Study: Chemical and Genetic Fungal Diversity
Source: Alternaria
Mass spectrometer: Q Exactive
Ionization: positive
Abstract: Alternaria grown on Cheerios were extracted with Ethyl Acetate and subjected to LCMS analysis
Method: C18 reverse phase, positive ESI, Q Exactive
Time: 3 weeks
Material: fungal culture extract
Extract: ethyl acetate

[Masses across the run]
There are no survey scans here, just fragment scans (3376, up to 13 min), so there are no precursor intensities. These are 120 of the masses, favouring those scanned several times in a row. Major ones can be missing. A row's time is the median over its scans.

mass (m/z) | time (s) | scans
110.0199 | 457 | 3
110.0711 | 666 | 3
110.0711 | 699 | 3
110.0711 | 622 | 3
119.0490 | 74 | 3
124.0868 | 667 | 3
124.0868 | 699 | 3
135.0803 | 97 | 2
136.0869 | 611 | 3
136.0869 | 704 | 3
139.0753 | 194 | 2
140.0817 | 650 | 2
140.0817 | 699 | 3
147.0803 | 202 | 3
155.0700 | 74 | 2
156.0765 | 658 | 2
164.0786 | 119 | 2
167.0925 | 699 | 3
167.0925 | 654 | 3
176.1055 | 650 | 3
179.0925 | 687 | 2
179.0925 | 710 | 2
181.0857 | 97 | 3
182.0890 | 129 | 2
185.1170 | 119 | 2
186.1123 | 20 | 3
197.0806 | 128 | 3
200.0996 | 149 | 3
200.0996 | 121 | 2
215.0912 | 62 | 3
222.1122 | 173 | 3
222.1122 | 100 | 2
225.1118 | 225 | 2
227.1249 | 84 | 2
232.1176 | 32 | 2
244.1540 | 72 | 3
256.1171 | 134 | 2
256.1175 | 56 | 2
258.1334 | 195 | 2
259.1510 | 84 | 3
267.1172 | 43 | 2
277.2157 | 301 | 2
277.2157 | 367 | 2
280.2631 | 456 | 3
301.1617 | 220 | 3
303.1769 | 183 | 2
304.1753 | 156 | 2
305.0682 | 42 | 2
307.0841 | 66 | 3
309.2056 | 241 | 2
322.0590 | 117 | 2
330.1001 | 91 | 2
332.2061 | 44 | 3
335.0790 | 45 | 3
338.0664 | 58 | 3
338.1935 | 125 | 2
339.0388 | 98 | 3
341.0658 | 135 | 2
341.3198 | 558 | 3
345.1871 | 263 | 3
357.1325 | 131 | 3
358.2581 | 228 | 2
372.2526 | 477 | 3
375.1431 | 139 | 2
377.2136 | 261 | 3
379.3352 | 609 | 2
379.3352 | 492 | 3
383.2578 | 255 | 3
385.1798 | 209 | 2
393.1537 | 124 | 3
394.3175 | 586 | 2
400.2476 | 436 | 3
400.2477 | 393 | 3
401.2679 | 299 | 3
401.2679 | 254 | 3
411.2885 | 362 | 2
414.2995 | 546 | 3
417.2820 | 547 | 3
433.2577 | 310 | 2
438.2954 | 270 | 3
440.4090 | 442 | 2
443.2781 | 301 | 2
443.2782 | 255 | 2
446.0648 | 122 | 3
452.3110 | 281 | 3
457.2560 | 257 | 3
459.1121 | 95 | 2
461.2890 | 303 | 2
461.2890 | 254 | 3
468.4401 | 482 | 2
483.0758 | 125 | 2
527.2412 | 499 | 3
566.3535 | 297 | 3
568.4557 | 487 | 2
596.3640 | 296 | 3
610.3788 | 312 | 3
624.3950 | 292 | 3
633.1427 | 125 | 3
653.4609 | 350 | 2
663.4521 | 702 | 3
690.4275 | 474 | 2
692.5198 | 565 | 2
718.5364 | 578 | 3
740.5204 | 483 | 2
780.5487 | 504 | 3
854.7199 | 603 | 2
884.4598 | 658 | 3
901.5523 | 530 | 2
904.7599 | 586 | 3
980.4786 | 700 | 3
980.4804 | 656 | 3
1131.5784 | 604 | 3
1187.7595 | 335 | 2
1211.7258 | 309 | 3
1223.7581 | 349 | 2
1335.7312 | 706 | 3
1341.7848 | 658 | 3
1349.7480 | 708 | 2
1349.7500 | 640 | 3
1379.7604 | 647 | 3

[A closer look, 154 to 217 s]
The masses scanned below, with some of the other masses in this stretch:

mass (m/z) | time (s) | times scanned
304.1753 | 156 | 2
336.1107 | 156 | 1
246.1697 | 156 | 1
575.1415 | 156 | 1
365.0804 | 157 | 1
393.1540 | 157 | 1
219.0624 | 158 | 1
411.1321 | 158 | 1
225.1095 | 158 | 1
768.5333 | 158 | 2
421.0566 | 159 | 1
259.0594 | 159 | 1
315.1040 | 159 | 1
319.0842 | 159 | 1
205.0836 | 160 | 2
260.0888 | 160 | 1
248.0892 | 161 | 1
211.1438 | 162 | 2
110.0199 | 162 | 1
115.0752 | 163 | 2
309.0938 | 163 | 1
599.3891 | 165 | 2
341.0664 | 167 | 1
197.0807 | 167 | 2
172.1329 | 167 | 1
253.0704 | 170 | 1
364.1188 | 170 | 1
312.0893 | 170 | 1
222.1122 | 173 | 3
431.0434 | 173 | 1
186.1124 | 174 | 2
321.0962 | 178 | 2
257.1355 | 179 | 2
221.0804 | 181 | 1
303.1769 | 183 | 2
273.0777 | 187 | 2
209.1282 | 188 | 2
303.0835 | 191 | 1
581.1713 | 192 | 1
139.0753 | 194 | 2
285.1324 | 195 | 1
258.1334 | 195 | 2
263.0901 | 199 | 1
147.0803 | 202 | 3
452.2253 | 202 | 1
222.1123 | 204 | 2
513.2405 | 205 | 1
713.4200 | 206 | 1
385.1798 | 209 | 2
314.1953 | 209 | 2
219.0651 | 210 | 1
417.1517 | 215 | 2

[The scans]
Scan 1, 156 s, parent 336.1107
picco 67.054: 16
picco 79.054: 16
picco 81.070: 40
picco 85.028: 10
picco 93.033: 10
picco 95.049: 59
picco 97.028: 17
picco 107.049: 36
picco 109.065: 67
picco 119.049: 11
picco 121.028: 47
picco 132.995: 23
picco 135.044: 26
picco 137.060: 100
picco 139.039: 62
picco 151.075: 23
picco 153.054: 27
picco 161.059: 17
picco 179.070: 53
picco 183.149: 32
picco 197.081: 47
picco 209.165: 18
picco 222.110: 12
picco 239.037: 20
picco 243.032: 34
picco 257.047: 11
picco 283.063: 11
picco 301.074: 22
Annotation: Reads as calcium adduct ion (CaC15H22NO5+).

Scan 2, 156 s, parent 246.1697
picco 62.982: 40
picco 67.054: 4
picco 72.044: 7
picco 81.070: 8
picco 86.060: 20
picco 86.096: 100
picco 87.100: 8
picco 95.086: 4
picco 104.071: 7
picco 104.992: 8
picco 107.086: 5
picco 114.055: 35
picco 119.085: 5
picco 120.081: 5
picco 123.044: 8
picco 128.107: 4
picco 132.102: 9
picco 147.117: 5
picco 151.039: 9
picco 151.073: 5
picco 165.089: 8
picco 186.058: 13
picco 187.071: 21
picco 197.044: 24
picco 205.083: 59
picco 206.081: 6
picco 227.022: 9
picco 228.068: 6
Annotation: Composition C12H24NO4+; not identified further.

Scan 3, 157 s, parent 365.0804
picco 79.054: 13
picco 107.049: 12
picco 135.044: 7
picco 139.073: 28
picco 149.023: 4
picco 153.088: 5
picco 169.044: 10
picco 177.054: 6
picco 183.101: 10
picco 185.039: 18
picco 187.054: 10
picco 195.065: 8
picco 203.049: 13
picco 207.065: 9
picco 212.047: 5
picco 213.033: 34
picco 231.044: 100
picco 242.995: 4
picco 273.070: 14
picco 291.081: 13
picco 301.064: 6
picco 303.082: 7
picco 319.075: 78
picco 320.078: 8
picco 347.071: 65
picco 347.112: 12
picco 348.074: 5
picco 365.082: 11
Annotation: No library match. Candidate ion formulas, none certain: C21H14FO5+, score 0.19. Neutral losses: H2O to 347.071, CH2O2 to 319.075, C2H2O3 to 291.081. Small ions: 107.049 C7H7O+, 79.054 C6H7+.

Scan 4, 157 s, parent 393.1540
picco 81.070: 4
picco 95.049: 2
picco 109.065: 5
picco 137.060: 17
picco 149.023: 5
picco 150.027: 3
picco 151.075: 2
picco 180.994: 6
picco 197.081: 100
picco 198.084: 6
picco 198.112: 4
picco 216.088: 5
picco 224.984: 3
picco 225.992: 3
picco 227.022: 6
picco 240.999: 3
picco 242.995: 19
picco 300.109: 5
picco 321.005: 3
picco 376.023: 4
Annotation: Tentative composition C20H25O8+.
Peak assignments:
- 197.081 C10H13O4+
- 149.023 C8H5O3+
- 137.060 C8H9O2+
- 109.065 C7H9O+

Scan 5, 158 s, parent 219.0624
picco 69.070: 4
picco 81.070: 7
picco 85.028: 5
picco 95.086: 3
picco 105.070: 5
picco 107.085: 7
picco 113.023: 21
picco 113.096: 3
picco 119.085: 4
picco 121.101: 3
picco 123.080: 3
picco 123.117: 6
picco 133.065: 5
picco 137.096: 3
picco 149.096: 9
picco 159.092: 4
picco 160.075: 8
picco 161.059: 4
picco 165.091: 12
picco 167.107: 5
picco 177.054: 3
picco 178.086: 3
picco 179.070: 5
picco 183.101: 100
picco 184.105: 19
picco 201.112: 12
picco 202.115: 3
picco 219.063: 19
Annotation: Likely formula C10H12O4 ([M+Na]+, ion C10H12NaO4+). Some main peaks are unassigned, so the spectrum may be mixed.

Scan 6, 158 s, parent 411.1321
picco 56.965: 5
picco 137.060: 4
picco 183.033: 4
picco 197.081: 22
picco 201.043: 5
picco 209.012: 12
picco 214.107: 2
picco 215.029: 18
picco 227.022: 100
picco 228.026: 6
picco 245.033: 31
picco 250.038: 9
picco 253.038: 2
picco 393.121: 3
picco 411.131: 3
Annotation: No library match. Candidate ion formulas, none certain: C17H23N4O6S+, score 0.37.

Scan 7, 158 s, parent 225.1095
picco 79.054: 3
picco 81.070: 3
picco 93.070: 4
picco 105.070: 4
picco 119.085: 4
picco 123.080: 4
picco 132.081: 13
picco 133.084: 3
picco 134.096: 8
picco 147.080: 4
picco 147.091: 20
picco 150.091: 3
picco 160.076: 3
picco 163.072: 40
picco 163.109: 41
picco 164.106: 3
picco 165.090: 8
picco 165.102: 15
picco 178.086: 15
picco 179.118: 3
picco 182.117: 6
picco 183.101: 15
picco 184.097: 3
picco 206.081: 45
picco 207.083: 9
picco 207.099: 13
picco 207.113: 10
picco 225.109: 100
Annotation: Likely formula C10H18O4 ([M+Na]+, ion C10H18NaO4+).

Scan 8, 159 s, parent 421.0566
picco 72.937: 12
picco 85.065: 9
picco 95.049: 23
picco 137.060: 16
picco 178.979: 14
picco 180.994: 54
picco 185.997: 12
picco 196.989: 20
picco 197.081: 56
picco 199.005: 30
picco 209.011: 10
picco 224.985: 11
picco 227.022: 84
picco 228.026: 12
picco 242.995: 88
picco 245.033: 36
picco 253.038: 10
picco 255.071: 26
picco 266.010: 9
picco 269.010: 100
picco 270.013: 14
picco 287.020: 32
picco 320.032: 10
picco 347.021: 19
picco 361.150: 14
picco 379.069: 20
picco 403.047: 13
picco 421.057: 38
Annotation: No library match. No formula scored well. Neutral losses: H2O to 403.047. Small ions: 137.060 C8H9O2+, 95.049 C6H7O+, 85.065 C5H9O+.

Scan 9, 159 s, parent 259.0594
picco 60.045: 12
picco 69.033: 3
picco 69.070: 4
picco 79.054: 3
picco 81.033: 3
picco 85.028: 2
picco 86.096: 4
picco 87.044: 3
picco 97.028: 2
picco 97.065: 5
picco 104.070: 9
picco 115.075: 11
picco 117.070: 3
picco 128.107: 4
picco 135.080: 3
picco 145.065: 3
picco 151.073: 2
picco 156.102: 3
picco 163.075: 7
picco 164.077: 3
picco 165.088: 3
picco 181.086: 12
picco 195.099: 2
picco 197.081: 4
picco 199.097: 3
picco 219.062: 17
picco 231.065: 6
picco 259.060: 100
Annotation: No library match. No formula scored well. Neutral losses: CO to 231.065. Small ions: 135.080 C9H11O+, 117.070 C9H9+, 115.075 C6H11O2+, 104.070 C4H10NO2+, 97.065 C6H9O+, 97.028 C5H5O2+, 87.044 C4H7O2+, 85.028 C4H5O2+, 81.033 C5H5O+, 79.054 C6H7+, 69.070 C5H9+, 69.033 C4H5O+, 60.045 C2H6NO+.

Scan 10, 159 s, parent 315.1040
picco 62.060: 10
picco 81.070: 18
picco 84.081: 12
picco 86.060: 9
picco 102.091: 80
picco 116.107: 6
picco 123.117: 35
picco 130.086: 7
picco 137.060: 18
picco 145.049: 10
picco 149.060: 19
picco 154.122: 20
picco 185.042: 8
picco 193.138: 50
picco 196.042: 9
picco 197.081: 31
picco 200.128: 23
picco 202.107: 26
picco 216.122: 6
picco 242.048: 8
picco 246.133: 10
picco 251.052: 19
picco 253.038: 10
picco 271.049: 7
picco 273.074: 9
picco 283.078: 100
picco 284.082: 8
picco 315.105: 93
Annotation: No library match. No formula scored well. Neutral losses: CH4O to 283.078. Small ions: 145.049 C6H9O4+, 137.060 C8H9O2+, 102.091 C5H12NO+, 86.060 C4H8NO+, 84.081 C5H10N+, 81.070 C6H9+, 62.060 C2H8NO+.

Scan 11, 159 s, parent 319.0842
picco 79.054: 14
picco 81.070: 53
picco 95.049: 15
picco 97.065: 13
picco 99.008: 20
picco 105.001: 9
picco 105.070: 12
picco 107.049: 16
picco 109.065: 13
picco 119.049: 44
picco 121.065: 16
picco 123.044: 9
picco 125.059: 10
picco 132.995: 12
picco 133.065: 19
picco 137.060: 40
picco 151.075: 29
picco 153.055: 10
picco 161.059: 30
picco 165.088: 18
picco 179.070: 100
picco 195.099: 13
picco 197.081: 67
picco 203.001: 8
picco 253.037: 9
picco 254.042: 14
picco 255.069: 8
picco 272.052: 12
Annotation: Tentative composition C13H19O7S+. This ion alone may not settle the call.
Peak assignments:
- 255.069 C12H15O4S+ loss of CH2O2 + H2O
- 253.037 C8H13O7S+ loss of C5H6
- 203.001 C7H7O5S+
- 197.081 C10H13O4+
- 179.070 C10H11O3+
- 161.059 C10H9O2+
- 153.055 C8H9O3+
- 151.075 C9H11O2+
- 137.060 C8H9O2+
- 133.065 C9H9O+
- 132.995 C4H5O3S+
- 125.059 C7H9O2+
- 123.044 C7H7O2+
- 121.065 C8H9O+
- 119.049 C8H7O+
- 109.065 C7H9O+
- 107.049 C7H7O+
- 105.070 C8H9+
- 105.001 C3H5O2S+
- 99.008 C4H3O3+
- 97.065 C6H9O+
- 95.049 C6H7O+
- 81.070 C6H9+
- 79.054 C6H7+

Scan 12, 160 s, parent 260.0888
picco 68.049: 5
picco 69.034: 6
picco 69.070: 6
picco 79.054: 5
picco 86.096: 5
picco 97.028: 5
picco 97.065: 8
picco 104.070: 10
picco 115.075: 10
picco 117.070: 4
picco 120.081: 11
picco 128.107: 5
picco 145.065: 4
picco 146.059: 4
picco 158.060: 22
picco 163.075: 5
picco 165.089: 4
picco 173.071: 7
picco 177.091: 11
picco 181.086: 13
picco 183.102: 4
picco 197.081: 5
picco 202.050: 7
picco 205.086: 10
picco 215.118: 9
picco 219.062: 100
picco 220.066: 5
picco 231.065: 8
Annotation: Tentative composition C12H15NNaO4+. A better scan would help confirm this.
Possible structures for C12H15NO4 [M+Na]+ (probability):
- Ethopabate, CCOc1cc(NC(C)=O)ccc1C(=O)OC, p=0.18
- none of these, p=0.82
Peak assignments:
- 219.062 C10H12NaO4+ loss of C2H3N
- 205.086 C12H13O3+ loss of H2NNaO
- 197.081 C10H13O4+ loss of C2H2NNa
- 183.102 C10H15O3+ loss of C2NNaO
- 181.086 C10H13O3+ loss of C2H2NNaO
- 177.091 C11H13O2+ loss of CH2NNaO2
- 163.075 C10H11O2+ loss of C2H4NNaO2
- 158.060 C10H8NO+
- 146.059 C9H8NO+
- 145.065 C10H9O+
- 120.081 C8H10N+
- 115.075 C6H11O2+
- 104.070 C4H10NO2+
- 97.065 C6H9O+
- 97.028 C5H5O2+
- 86.096 C5H12N+
- 79.054 C6H7+
- 69.070 C5H9+
- 69.034 C4H5O+
- 68.049 C4H6N+

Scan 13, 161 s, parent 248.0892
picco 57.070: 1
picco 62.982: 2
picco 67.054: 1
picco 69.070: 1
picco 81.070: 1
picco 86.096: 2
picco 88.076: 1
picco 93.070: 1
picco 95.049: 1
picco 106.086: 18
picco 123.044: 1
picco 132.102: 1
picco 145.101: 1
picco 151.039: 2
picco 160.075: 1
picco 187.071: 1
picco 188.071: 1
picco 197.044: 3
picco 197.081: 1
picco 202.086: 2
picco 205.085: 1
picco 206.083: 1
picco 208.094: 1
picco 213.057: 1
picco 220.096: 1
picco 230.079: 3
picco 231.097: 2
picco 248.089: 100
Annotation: Tentative composition C11H15NNaO4+.
Peak assignments:
- 248.089 C11H15NNaO4+ precursor
- 230.079 C11H13NNaO3+ loss of H2O
- 197.081 C10H13O4+ loss of CH2NNa
- 188.071 C11H10NO2+
- 160.075 C10H10NO+
- 151.039 C8H7O3+ loss of C3H8NNaO
- 123.044 C7H7O2+
- 106.086 C4H12NO2+
- 95.049 C6H7O+
- 88.076 C4H10NO+
- 86.096 C5H12N+
- 81.070 C6H9+
- 57.070 C4H9+

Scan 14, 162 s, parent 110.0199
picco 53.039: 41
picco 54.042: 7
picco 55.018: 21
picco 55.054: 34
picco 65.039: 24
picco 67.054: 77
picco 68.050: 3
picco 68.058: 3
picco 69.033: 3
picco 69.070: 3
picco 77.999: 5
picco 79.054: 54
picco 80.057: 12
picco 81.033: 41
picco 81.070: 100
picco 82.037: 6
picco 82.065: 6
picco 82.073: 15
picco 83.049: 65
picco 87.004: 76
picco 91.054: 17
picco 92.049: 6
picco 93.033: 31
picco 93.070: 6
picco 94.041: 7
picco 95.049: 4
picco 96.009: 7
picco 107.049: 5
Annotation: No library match. No formula scored well. Small ions: 65.039 C5H5+, 55.018 C3H3O+.

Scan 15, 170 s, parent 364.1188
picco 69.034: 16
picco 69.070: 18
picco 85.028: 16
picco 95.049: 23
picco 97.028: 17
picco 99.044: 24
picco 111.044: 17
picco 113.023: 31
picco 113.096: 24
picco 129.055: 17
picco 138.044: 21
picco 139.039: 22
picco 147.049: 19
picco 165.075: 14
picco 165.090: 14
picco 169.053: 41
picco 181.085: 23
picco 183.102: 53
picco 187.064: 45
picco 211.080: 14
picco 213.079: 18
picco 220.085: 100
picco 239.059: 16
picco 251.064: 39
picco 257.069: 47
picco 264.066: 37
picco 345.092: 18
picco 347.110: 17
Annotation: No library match. No formula scored well. Small ions: 139.039 C7H7O3+, 129.055 C6H9O3+, 113.096 C7H13O+, 113.023 C5H5O3+, 111.044 C6H7O2+, 99.044 C5H7O2+, 97.028 C5H5O2+, 95.049 C6H7O+, 85.028 C4H5O2+, 69.070 C5H9+, 69.034 C4H5O+.

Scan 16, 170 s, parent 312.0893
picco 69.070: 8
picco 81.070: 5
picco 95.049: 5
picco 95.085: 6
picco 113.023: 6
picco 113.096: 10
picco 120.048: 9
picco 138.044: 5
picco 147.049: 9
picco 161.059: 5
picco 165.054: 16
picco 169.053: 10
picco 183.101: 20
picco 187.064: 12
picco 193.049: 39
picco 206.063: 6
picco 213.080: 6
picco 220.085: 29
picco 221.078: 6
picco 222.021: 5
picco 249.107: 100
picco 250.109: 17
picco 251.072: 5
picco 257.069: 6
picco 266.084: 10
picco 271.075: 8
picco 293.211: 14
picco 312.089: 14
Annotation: Composition C14H18NO5S+; not identified further. This ion alone may not settle the call.

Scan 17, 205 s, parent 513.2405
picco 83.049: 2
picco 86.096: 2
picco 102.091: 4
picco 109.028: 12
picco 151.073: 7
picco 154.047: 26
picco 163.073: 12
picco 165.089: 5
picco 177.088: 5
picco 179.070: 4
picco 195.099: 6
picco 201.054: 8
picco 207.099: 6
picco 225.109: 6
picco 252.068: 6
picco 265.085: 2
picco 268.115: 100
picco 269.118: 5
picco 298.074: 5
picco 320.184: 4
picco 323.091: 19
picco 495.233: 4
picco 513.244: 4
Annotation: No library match. No formula scored well. Small ions: 109.028 C6H5O2+.

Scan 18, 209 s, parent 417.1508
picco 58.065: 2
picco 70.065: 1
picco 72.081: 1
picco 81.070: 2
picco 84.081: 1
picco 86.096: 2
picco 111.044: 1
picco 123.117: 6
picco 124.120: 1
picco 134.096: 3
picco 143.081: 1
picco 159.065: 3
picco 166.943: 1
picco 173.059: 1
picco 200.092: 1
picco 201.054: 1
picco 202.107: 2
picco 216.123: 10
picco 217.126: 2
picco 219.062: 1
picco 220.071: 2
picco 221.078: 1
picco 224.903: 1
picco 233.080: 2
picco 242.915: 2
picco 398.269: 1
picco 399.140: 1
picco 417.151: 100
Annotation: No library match. Candidate ion formulas, none certain: C18H21N6O6+, score 0.64; C18H29N2O5S2+, score 0.25. Top candidate: [M+H]+ of C18H20N6O6. If C18H21N6O6+: assigned product ions: 399.140 C18H19N6O5+, 233.080 C13H13O4+, 221.078 C8H9N6O2+, 220.071 C10H10N3O3+, 219.062 C8H7N6O2+, 202.107 C9H16NO4+, 201.054 C12H9O3+, 200.092 C9H14NO4+, 173.059 C11H9O2+, 159.065 C7H11O4+, 143.081 C6H11N2O2+, 134.096 C9H12N+, 123.117 C9H15+, 111.044 C6H7O2+, 86.096 C5H12N+, 84.081 C5H10N+, 81.070 C6H9+, 72.081 C4H10N+, 70.065 C4H8N+, 58.065 C3H8N+. Neutral losses: H2O to 399.140.

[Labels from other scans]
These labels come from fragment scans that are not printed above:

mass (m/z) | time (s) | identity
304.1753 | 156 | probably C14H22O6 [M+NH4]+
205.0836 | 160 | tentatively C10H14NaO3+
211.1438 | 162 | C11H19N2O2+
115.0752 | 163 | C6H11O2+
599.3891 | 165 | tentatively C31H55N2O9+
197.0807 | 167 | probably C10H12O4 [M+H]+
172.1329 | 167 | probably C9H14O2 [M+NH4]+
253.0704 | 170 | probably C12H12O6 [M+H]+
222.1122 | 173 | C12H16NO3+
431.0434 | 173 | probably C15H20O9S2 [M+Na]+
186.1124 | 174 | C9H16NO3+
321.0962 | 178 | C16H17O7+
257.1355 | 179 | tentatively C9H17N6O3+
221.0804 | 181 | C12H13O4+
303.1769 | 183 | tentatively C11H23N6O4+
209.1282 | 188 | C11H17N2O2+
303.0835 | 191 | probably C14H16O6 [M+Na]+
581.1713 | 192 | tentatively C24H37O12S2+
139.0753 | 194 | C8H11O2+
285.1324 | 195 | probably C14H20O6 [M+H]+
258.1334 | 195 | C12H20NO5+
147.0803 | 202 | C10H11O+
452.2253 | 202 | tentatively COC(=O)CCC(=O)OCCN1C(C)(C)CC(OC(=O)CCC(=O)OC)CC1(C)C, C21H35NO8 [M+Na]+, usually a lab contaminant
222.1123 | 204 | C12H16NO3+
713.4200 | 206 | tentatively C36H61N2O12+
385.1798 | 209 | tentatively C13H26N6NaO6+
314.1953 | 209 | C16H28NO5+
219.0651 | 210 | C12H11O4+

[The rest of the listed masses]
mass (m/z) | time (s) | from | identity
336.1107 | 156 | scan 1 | probably a calcium adduct ion
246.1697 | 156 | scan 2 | probably C12H24NO4+
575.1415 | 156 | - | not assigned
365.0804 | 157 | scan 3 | not assigned
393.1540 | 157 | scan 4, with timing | probably [2M+H]+ of the molecule that gives 219.0624 (C10H12O4)
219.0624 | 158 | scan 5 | probably C10H12O4 [M+Na]+ (the spectrum may be mixed)
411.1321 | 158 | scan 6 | not assigned
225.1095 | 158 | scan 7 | probably C10H18O4 [M+Na]+
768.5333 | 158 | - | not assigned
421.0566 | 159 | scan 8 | not assigned
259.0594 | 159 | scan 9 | not assigned
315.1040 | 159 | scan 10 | not assigned
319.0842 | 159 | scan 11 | tentatively C13H19O7S+
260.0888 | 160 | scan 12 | tentatively C12H15NNaO4+
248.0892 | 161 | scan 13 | tentatively C11H15NNaO4+
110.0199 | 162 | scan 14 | not assigned
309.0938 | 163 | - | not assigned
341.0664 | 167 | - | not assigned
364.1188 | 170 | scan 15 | not assigned
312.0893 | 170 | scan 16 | probably C14H18NO5S+
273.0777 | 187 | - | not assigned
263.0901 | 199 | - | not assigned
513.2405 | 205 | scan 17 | not assigned
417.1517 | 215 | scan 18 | not assigned

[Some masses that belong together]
- At 158 s, 2 masses probably come from one molecule, C10H12O4: 219.0624 [M+Na]+ and 393.1540 [2M+H]+.